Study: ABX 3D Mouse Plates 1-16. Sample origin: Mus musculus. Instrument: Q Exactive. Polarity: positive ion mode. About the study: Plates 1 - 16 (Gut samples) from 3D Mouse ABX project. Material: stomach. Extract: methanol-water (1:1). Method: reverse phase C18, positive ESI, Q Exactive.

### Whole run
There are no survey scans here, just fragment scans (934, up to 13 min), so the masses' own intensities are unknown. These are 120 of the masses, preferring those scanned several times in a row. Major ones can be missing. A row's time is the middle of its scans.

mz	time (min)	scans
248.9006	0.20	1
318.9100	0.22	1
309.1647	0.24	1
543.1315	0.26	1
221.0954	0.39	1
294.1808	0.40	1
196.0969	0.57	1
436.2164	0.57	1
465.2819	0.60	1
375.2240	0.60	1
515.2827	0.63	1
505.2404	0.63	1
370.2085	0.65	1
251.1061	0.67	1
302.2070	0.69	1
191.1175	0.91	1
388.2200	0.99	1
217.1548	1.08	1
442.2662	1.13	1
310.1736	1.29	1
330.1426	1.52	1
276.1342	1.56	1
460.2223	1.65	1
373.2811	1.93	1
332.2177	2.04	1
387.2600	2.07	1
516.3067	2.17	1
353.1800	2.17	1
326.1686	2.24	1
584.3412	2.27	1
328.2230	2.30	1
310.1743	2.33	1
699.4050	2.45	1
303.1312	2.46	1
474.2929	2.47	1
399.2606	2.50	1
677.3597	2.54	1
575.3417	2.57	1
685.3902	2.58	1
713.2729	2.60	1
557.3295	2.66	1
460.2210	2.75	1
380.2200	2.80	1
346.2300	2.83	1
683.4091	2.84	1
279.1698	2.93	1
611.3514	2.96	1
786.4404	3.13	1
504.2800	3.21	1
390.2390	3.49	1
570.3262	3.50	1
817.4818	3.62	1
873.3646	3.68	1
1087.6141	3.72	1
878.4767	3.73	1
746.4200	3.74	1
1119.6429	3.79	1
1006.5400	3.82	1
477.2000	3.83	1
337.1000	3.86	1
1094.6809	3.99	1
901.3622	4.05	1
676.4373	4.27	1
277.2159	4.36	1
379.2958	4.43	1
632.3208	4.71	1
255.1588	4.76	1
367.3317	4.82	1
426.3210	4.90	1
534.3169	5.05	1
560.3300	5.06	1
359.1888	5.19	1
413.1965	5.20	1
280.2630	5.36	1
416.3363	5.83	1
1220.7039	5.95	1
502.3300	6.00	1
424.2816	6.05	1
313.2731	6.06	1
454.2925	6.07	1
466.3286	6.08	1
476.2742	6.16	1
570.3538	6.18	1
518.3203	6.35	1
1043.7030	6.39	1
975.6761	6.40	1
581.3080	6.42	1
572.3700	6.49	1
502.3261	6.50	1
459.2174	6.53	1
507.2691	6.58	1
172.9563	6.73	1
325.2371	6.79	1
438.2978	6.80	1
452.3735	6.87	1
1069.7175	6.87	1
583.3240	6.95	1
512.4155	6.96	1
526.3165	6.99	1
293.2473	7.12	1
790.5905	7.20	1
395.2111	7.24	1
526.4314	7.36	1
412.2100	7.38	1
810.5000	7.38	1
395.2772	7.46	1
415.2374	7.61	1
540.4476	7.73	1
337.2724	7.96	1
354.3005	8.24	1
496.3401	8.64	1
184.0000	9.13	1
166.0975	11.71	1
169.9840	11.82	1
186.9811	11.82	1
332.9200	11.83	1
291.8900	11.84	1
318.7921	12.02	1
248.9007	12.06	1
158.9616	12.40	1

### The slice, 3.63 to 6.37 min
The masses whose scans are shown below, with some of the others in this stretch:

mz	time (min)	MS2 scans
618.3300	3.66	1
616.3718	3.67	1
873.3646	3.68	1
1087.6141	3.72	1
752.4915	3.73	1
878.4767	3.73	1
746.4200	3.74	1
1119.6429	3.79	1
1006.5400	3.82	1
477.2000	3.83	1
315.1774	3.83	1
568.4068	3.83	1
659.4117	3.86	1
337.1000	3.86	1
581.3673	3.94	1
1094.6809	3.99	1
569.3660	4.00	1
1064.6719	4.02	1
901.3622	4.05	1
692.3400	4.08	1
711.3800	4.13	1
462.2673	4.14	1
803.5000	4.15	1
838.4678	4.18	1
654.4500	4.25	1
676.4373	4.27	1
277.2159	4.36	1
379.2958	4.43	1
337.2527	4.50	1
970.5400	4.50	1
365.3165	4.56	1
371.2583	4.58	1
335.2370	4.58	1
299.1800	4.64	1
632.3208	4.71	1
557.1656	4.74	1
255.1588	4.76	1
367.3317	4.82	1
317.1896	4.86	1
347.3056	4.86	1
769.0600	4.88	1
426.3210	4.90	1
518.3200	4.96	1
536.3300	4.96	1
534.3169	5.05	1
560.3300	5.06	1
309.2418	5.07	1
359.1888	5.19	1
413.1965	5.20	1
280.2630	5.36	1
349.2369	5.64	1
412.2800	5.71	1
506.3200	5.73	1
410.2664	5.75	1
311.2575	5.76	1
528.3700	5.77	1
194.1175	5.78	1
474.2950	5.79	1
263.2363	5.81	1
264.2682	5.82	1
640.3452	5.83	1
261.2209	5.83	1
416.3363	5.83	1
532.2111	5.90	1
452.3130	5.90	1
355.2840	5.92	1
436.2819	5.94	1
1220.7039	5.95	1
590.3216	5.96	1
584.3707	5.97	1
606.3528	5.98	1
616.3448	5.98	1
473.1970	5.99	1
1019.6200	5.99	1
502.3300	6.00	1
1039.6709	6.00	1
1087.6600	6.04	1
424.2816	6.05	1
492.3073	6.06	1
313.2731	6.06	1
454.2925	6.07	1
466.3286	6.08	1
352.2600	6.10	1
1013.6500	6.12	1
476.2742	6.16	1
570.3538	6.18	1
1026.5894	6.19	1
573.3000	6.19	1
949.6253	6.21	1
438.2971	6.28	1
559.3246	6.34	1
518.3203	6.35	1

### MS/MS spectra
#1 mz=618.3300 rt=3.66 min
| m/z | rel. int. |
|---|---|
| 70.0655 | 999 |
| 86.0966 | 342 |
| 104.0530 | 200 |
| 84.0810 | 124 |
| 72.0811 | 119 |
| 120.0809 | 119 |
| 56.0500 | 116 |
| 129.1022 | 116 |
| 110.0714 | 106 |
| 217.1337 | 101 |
By mass alone: 129.1022 C6H13N2O+, 120.0809 C8H10N+, 110.0714 C5H8N3+, 86.0966 C5H12N+, 84.0810 C5H10N+, 72.0811 C4H10N+, 70.0655 C4H8N+, 56.0500 C3H6N+. Often a marker: 86.0966 (leucine or isoleucine immonium), 70.0655 (proline immonium); isomers are possible.

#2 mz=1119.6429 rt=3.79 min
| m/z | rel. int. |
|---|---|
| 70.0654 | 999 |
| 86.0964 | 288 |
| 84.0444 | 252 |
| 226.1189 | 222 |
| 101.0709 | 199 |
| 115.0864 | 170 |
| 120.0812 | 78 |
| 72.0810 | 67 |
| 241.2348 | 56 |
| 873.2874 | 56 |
By mass alone: 120.0812 C8H10N+, 115.0864 C5H11N2O+, 101.0709 C4H9N2O+, 86.0964 C5H12N+, 84.0444 C4H6NO+, 72.0810 C4H10N+, 70.0654 C4H8N+. Often a marker: 86.0964 (leucine or isoleucine immonium), 84.0444 (glutamate or glutamine fragment), 70.0654 (proline immonium); isomers are possible.

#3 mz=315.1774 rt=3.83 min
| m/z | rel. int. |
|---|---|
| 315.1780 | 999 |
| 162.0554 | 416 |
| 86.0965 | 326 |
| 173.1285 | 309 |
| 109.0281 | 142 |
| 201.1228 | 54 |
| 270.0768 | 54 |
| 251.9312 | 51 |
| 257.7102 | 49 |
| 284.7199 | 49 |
By mass alone: 173.1285 C8H17N2O2+, 86.0965 C5H12N+. Often a marker: 86.0965 (leucine or isoleucine immonium); isomers are possible.

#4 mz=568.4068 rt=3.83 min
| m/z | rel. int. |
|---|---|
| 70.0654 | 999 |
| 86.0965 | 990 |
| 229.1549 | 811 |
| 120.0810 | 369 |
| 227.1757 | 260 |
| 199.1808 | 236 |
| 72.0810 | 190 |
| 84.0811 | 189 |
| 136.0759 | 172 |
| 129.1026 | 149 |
Composition C29H54N5O6+; not identified further. Estimated probability 0.97.
Peak formulas, by exact mass:
70.0654 C4H8N+
72.0810 C4H10N+
84.0811 C5H10N+
86.0965 C5H12N+
120.0810 C8H10N+
129.1026 C6H13N2O+
136.0759 C8H10NO+
199.1808 C11H23N2O+
227.1757 C12H23N2O2+
229.1549 C11H21N2O3+

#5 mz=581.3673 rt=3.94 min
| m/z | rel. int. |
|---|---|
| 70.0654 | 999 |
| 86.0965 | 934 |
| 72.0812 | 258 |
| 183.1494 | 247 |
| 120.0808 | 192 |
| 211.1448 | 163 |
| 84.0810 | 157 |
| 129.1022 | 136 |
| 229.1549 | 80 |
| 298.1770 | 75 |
By mass alone: 129.1022 C6H13N2O+, 120.0808 C8H10N+, 86.0965 C5H12N+, 84.0810 C5H10N+, 72.0812 C4H10N+, 70.0654 C4H8N+. Often a marker: 120.0808 (phenylalanine immonium), 86.0965 (leucine or isoleucine immonium), 84.0810 (lysine or pipecolate immonium); isomers are possible.

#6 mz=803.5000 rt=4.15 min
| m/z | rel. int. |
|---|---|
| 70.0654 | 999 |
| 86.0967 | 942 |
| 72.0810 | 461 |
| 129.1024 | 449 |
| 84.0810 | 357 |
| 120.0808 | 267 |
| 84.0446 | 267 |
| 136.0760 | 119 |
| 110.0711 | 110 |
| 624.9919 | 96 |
By mass alone: 136.0760 C8H10NO+, 129.1024 C6H13N2O+, 120.0808 C8H10N+, 110.0711 C5H8N3+, 86.0967 C5H12N+, 84.0810 C5H10N+, 84.0446 C4H6NO+, 72.0810 C4H10N+, 70.0654 C4H8N+. Often a marker: 120.0808 (phenylalanine immonium), 86.0967 (leucine or isoleucine immonium), 84.0810 (lysine or pipecolate immonium); isomers are possible.

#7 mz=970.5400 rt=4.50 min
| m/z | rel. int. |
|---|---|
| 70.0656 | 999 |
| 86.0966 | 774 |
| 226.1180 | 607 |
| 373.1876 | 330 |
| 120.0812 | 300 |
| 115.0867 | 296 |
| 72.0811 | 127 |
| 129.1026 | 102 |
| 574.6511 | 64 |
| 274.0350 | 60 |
By mass alone: 129.1026 C6H13N2O+, 120.0812 C8H10N+, 115.0867 C5H11N2O+, 86.0966 C5H12N+, 72.0811 C4H10N+, 70.0656 C4H8N+. Often a marker: 120.0812 (phenylalanine immonium), 86.0966 (leucine or isoleucine immonium), 70.0656 (proline immonium); isomers are possible.

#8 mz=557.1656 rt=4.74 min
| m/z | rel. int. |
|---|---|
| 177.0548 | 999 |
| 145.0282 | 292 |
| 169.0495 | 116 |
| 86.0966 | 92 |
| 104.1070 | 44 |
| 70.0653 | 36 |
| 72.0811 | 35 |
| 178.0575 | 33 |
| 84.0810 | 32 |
Composition C28H29O12+; not identified further. Estimated probability 0.91. Class: Cinnamic acids and derivatives.
Peak formulas, by exact mass:
145.0282 C9H5O2+
169.0495 C8H9O4+
177.0548 C10H9O3+

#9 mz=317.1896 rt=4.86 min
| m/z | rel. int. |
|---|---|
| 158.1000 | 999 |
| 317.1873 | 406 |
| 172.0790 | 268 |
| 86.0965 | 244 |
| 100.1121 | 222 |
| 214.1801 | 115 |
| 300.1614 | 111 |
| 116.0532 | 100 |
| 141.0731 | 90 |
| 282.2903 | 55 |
Likely formula C15H28N2O3S ([M+H]+, ion C15H29N2O3S+). Estimated probability 0.91.
Peak formulas, by exact mass:
86.0965 C5H12N+
100.1121 C6H14N+
116.0532 C5H10NS+
141.0731 C8H13S+
158.1000 C8H16NS+
172.0790 C8H14NOS+
214.1801 C12H24NO2+
317.1873 precursor

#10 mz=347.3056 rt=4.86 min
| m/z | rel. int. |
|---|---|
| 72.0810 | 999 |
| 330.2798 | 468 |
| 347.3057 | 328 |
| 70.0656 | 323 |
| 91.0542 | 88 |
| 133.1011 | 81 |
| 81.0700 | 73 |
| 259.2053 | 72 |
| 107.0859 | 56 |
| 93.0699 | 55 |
Composition C22H39N2O+; not identified further. Estimated probability 1.00.
Peak formulas, by exact mass:
70.0656 C4H8N+
72.0810 C4H10N+
81.0700 C6H9+
91.0542 C7H7+
93.0699 C7H9+
107.0859 C8H11+
133.1011 C10H13+
259.2053 C18H27O+ (loss of C4H12N2)
330.2798 C22H36NO+ (loss of NH3)
347.3057 precursor

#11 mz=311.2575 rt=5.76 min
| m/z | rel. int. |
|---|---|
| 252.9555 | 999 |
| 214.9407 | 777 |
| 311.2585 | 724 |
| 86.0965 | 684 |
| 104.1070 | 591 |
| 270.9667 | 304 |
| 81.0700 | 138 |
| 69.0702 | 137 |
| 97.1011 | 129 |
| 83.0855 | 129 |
By mass alone: 104.1070 C5H14NO+, 97.1011 C7H13+, 86.0965 C5H12N+, 83.0855 C6H11+, 81.0700 C6H9+, 69.0702 C5H9+. Often a marker: 104.1070 (choline), 86.0965 (leucine or isoleucine immonium); isomers are possible.

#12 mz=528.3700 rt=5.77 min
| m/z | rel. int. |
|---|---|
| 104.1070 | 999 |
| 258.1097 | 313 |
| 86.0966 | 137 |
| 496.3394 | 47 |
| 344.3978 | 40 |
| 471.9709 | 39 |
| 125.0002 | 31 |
By mass alone: 104.1070 C5H14NO+, 86.0966 C5H12N+. Often a marker: 104.1070 (choline); isomers are possible.

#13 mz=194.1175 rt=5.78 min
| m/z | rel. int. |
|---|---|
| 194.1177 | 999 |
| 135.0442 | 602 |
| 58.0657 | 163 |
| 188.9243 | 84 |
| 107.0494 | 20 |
[M]+ of C11H16NO2; best candidate, uncertain: (4-carboxyphenyl)methyl-trimethylazanium, C[N+](C)(C)Cc1ccc(C(=O)O)cc1. Estimated probability 0.56.
Candidates for C11H16NO2 [M]+, with the chance of each:
(4-carboxyphenyl)methyl-trimethylazanium, C[N+](C)(C)Cc1ccc(C(=O)O)cc1: 56%
(3-carboxyphenyl)methyl-trimethylazanium, C[N+](C)(C)Cc1cccc(C(=O)O)c1: 6%
not listed: 38%
Peak formulas, by exact mass:
58.0657 C3H8N+
135.0442 C8H7O2+ (loss of C3H9N)
194.1177 precursor

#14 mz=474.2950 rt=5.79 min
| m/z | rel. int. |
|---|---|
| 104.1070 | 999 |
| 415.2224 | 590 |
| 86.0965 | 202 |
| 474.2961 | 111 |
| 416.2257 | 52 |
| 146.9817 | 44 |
A weak lead: LPC O-14:1, C22H46NO6P, [M+Na]+. Estimated probability 0.65.
Peak formulas, by exact mass:
86.0965 C5H12N+
104.1070 C5H14NO+
146.9817 C2H5NaO4P+
415.2224 C19H37NaO6P+ (loss of C3H9N)
474.2961 precursor

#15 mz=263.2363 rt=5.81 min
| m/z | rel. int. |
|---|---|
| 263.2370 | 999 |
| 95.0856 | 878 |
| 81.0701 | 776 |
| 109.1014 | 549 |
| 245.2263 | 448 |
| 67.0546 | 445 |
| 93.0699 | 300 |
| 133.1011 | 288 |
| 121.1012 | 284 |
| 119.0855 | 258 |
Composition C18H31O+; not identified further. Estimated probability 1.00. Class: Fatty Acyls.
Peak formulas, by exact mass:
67.0546 C5H7+
81.0701 C6H9+
93.0699 C7H9+
95.0856 C7H11+
109.1014 C8H13+
119.0855 C9H11+
121.1012 C9H13+
133.1011 C10H13+
245.2263 C18H29+ (loss of H2O)
263.2370 precursor

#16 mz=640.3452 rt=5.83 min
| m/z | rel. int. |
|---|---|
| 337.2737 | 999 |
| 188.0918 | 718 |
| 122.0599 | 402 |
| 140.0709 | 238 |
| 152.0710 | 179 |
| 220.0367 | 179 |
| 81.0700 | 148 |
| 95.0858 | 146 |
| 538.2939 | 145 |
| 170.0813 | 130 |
Likely formula C29H54NO12P ([M+H]+, ion C29H55NO12P+). Estimated probability 0.91.
Candidates for C29H54NO12P [M+H]+, with the chance of each:
CCCCCC=CCC=CCCCCCCCC(=O)OCC(O)COP(=O)(O)OCCNCC1(O)OCC(O)C(O)C1O: 39%
CCCCCC=CCC=CCCCCCCCC(=O)OC(CO)COP(=O)(O)OCCNCC1(O)OCC(O)C(O)C1O: 27%
Hexosyl LPE 18:2, CCCCCC=CCC=CCCCCCCCC(=O)OC(CO)COP(=O)(O)OCCNC1OC(CO)C(O)C(O)C1O: 6%
not listed: 28%
Peak formulas, by exact mass:
81.0700 C6H9+
95.0858 C7H11+
122.0599 C7H8NO+
140.0709 C7H10NO2+
152.0710 C8H10NO2+
170.0813 C8H12NO3+
188.0918 C8H14NO4+
220.0367 C7H11NO5P+
337.2737 C21H37O3+
538.2939 C28H45NO7P+

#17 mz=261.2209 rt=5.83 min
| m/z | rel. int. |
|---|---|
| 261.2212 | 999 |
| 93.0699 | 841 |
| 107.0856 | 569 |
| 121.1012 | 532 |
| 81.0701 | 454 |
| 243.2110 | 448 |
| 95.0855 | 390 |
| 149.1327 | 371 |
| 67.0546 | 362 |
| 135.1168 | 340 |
A weak lead: FA 18:3, C18H30O2, [M+H-H2O]+. Estimated probability 0.54.
Peak formulas, by exact mass:
67.0546 C5H7+
81.0701 C6H9+
93.0699 C7H9+
95.0855 C7H11+
107.0856 C8H11+
121.1012 C9H13+
135.1168 C10H15+
149.1327 C11H17+
243.2110 C18H27+ (loss of H2O)
261.2212 precursor

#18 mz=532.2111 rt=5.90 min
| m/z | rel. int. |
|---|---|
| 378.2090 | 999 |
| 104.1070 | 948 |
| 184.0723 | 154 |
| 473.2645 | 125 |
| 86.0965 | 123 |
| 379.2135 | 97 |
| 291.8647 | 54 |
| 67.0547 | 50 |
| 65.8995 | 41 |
By mass alone: 104.1070 C5H14NO+, 86.0965 C5H12N+. Often a marker: 104.1070 (choline); isomers are possible. Formula candidates: C26H34N3O7S+ 0.19.

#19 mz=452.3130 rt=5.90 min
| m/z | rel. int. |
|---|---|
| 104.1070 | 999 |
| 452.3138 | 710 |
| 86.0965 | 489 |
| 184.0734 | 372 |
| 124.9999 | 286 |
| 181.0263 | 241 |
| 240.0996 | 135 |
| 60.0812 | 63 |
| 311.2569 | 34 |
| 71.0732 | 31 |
Likely formula C22H46NO6P ([M+H]+, ion C22H47NO6P+). Estimated probability 0.98. Class: Glycerophospholipids.
Peak formulas, by exact mass:
60.0812 C3H10N+
86.0965 C5H12N+
104.1070 C5H14NO+
124.9999 C2H6O4P+
181.0263 C5H10O5P+
184.0734 C5H15NO4P+
240.0996 C8H19NO5P+
452.3138 precursor

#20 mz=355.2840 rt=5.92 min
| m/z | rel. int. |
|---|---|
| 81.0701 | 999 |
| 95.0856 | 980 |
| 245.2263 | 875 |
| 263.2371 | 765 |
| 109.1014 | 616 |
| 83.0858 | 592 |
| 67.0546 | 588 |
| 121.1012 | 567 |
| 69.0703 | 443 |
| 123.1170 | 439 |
Likely formula C21H38O4 ([M+H]+, ion C21H39O4+). Estimated probability 0.97.
Peak formulas, by exact mass:
67.0546 C5H7+
69.0703 C5H9+
81.0701 C6H9+
83.0858 C6H11+
95.0856 C7H11+
109.1014 C8H13+
121.1012 C9H13+
123.1170 C9H15+
245.2263 C18H29+
263.2371 C18H31O+ (loss of C3H8O3)

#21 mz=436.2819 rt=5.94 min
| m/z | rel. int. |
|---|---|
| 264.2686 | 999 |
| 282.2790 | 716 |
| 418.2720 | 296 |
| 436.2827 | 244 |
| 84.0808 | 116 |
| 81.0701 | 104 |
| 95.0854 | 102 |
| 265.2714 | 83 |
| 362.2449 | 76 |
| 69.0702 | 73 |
Probably LPE O-16:2, C21H42NO6P, as [M+H]+. Estimated probability 0.75.
Peak formulas, by exact mass:
69.0702 C5H9+
81.0701 C6H9+
84.0808 C5H10N+
95.0854 C7H11+
264.2686 C18H34N+
282.2790 C18H36NO+
362.2449 C18H37NO4P+ (loss of C3H6O2)
418.2720 C21H41NO5P+ (loss of H2O)
436.2827 precursor

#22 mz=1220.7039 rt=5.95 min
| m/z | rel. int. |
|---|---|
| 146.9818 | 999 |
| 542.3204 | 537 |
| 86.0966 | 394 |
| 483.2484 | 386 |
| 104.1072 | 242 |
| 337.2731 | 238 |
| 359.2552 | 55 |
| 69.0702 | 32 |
By mass alone: 104.1072 C5H14NO+, 86.0966 C5H12N+. Often a marker: 104.1072 (choline), 86.0966 (leucine or isoleucine immonium); isomers are possible.

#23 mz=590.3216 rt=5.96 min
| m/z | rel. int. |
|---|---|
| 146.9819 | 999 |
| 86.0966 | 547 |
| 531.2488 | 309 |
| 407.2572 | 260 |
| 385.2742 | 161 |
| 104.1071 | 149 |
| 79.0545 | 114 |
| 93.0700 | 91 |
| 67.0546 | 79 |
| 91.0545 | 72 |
A weak lead: LPC 22:6, C30H50NO7P, [M+Na]+. Estimated probability 0.60.
Peak formulas, by exact mass:
67.0546 C5H7+
79.0545 C6H7+
86.0966 C5H12N+
91.0545 C7H7+
93.0700 C7H9+
104.1071 C5H14NO+
146.9819 C2H5NaO4P+
385.2742 C25H37O3+
531.2488 C27H41NaO7P+ (loss of C3H9N)

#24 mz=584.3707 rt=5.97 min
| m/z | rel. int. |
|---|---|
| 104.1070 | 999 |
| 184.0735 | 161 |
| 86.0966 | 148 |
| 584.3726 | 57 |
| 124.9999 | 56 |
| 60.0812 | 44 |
Best ion formula, uncertain: C31H55NO7P+. Estimated probability 0.78.
Peak formulas, by exact mass:
60.0812 C3H10N+
86.0966 C5H12N+
104.1070 C5H14NO+
124.9999 C2H6O4P+
184.0735 C5H15NO4P+
584.3726 precursor

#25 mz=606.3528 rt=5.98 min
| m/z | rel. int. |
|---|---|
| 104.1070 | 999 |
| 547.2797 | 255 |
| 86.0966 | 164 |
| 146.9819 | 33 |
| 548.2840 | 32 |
A weak lead: LPC 23:5, C31H54NO7P, [M+Na]+. Estimated probability 0.53.
Peak formulas, by exact mass:
86.0966 C5H12N+
104.1070 C5H14NO+
547.2797 C28H45NaO7P+ (loss of C3H9N)

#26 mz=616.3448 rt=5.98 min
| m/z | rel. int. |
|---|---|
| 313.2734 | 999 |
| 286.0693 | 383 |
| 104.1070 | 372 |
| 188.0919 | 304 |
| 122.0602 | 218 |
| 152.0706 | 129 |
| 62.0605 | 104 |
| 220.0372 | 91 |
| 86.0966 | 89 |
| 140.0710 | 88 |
Best ion formula, uncertain: C27H55NO12P+. Estimated probability 0.68.
Candidates for C27H54NO12P [M+H]+, with the chance of each:
CCCCCCCCCCCCCCCC(=O)OCC(O)COP(=O)(O)OCCNCC1(O)OCC(O)C(O)C1O: 13%
CCCCCCCCCCCCCCCC(=O)OC(CO)COP(=O)(O)OCCNCC1(O)OCC(O)C(O)C1O: 6%
not listed: 81%
Peak formulas, by exact mass:
62.0605 C2H8NO+
86.0966 C5H12N+
104.1070 C5H14NO+
122.0602 C7H8NO+
140.0710 C7H10NO2+
152.0706 C8H10NO2+
188.0919 C8H14NO4+
220.0372 C7H11NO5P+
286.0693 C8H17NO8P+
313.2734 C19H37O3+

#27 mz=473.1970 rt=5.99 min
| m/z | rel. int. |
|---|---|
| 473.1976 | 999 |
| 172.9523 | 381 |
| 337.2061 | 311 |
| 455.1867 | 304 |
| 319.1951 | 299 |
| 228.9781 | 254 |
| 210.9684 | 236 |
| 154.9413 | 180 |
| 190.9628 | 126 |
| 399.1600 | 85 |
Neutral losses: H2O to 455.1867.

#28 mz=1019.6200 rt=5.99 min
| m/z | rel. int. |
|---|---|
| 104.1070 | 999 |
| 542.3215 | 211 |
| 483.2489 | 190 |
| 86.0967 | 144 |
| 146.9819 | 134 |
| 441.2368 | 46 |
By mass alone: 104.1070 C5H14NO+, 86.0967 C5H12N+. Often a marker: 104.1070 (choline); isomers are possible.

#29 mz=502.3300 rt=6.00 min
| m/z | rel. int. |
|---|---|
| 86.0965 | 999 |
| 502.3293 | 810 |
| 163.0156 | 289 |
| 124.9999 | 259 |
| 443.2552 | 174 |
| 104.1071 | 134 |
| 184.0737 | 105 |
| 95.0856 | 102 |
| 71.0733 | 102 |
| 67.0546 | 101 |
Likely formula C26H48NO6P ([M+H]+, ion C26H49NO6P+). Estimated probability 0.72.
Peak formulas, by exact mass:
67.0546 C5H7+
86.0965 C5H12N+
95.0856 C7H11+
104.1071 C5H14NO+
124.9999 C2H6O4P+
163.0156 C5H8O4P+
184.0737 C5H15NO4P+
443.2552 C23H40O6P+ (loss of C3H9N)
502.3293 precursor

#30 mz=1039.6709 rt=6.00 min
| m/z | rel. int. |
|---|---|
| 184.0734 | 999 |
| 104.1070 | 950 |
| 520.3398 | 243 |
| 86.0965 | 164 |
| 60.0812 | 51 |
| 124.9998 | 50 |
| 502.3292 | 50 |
Best ion formula, uncertain: C52H101N2O14P2+. Estimated probability 0.80. Class: Glycerophospholipids.
Peak formulas, by exact mass:
60.0812 C3H10N+
86.0965 C5H12N+
104.1070 C5H14NO+
124.9998 C2H6O4P+
184.0734 C5H15NO4P+
502.3292 C26H49NO6P+

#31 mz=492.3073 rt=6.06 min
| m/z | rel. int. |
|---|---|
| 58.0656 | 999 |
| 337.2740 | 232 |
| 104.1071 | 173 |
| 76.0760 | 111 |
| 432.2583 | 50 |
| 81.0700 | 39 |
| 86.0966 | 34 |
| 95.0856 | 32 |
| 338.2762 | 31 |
Likely formula C24H46NO7P ([M+H]+, ion C24H47NO7P+). Estimated probability 0.93. Class: Glycerophospholipids.
Candidates for C24H46NO7P [M+H]+, with the chance of each:
CCCCCC=CCC=CCCCCCCCC(=O)OCC(O)COP(=O)(O)OCCNC (in silico): 16%
CCCCCC=CCC=CCCCCCCCC(=O)OC(CO)COP(=O)(O)OCCNC (in silico): 6%
not listed: 78%
Peak formulas, by exact mass:
58.0656 C3H8N+
76.0760 C3H10NO+
104.1071 C5H14NO+
337.2740 C21H37O3+

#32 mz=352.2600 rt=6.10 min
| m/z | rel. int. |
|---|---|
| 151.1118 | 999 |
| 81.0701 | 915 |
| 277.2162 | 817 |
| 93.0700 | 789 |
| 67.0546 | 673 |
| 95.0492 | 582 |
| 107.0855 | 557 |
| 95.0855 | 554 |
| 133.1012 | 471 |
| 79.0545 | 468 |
By mass alone: 151.1118 C10H15O+, 133.1012 C10H13+, 107.0855 C8H11+, 95.0855 C7H11+, 95.0492 C6H7O+, 93.0700 C7H9+, 81.0701 C6H9+, 79.0545 C6H7+, 67.0546 C5H7+. Formula candidates: C19H34N3O3+ 0.20.

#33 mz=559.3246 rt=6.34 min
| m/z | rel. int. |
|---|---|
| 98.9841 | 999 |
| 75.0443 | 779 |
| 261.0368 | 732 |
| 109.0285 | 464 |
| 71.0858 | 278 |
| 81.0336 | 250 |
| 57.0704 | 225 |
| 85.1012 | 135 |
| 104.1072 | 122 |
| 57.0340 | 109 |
A weak lead: LPI O-16:0, C25H51O11P, [M+H]+. Estimated probability 0.66.
Peak formulas, by exact mass:
57.0340 C3H5O+
57.0704 C4H9+
71.0858 C5H11+
75.0443 C3H7O2+
81.0336 C5H5O+
85.1012 C6H13+
98.9841 H4O4P+
109.0285 C6H5O2+
261.0368 C6H14O9P+

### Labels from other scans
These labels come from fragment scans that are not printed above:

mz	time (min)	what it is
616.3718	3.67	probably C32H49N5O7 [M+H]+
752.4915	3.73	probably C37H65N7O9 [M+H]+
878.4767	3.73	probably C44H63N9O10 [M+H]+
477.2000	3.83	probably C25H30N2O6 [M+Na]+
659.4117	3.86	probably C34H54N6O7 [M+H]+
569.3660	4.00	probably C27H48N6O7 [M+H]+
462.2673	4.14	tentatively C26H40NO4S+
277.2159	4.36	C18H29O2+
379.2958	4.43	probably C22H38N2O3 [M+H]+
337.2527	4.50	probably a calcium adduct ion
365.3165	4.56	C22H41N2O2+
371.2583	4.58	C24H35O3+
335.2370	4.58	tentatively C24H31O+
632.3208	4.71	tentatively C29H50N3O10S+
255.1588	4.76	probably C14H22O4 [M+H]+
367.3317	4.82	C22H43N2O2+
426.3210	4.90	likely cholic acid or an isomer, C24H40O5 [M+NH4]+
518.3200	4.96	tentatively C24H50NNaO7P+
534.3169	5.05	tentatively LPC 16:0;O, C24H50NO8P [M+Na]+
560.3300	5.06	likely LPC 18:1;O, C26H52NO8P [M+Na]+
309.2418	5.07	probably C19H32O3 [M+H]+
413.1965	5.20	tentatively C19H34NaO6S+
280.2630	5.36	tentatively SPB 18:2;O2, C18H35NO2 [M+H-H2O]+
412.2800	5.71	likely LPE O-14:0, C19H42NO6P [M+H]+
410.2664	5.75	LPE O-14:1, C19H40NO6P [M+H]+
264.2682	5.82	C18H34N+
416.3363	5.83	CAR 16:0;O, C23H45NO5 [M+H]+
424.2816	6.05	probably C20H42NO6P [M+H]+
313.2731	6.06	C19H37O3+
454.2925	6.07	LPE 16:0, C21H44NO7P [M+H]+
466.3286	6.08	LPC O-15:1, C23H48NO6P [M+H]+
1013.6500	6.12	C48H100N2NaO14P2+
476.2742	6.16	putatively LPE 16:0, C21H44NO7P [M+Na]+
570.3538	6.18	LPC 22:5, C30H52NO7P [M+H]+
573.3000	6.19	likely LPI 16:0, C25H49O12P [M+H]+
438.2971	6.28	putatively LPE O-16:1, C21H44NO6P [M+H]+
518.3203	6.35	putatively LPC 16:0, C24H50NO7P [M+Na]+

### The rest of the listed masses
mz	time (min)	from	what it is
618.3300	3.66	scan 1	unknown
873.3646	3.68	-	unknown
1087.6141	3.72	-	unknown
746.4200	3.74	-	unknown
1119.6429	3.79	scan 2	unknown
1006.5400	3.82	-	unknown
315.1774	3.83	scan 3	unknown
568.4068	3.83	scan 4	C29H54N5O6+
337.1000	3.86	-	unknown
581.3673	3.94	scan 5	unknown
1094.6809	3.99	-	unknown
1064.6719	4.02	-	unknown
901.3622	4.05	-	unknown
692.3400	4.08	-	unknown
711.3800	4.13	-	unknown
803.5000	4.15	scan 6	unknown
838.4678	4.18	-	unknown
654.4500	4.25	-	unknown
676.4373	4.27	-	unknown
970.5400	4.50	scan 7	unknown
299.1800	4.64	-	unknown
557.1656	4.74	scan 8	C28H29O12+
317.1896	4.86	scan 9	probably C15H28N2O3S [M+H]+
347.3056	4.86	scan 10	C22H39N2O+
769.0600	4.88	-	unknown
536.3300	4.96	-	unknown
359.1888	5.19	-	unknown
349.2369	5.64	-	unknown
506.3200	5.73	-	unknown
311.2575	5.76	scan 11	unknown
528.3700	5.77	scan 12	unknown
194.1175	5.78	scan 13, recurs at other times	tentatively (4-carboxyphenyl)methyl-trimethylazanium, C11H16NO2 [M]+, usually a lab contaminant (perhaps background, or a peak's tail)
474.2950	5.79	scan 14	tentatively LPC O-14:1, C22H46NO6P [M+Na]+
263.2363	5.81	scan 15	C18H31O+
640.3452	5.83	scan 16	probably C29H54NO12P [M+H]+
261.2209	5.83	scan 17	tentatively FA 18:3, C18H30O2 [M+H-H2O]+
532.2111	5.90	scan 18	unknown
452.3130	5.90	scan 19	probably C22H46NO6P [M+H]+
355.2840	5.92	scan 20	probably C21H38O4 [M+H]+
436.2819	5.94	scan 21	likely LPE O-16:2, C21H42NO6P [M+H]+
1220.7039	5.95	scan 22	unknown
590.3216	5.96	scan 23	tentatively LPC 22:6, C30H50NO7P [M+Na]+
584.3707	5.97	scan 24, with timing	probably [M+H]+ of the molecule that gives 606.3528 (tentatively LPC 23:5)
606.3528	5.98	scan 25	tentatively LPC 23:5, C31H54NO7P [M+Na]+
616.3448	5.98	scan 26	tentatively C27H55NO12P+
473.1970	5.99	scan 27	unknown
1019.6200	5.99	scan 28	unknown
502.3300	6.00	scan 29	probably C26H48NO6P [M+H]+
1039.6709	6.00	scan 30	tentatively C52H101N2O14P2+
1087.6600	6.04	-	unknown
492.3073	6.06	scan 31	probably C24H46NO7P [M+H]+
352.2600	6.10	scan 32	unknown
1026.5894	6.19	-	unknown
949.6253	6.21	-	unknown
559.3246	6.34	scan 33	tentatively LPI O-16:0, C25H51O11P [M+H]+

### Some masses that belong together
- At 5.98 min, 2 masses probably come from one molecule, tentatively LPC 23:5 (C31H54NO7P): 606.3528 [M+Na]+ and 584.3707 [M+H]+.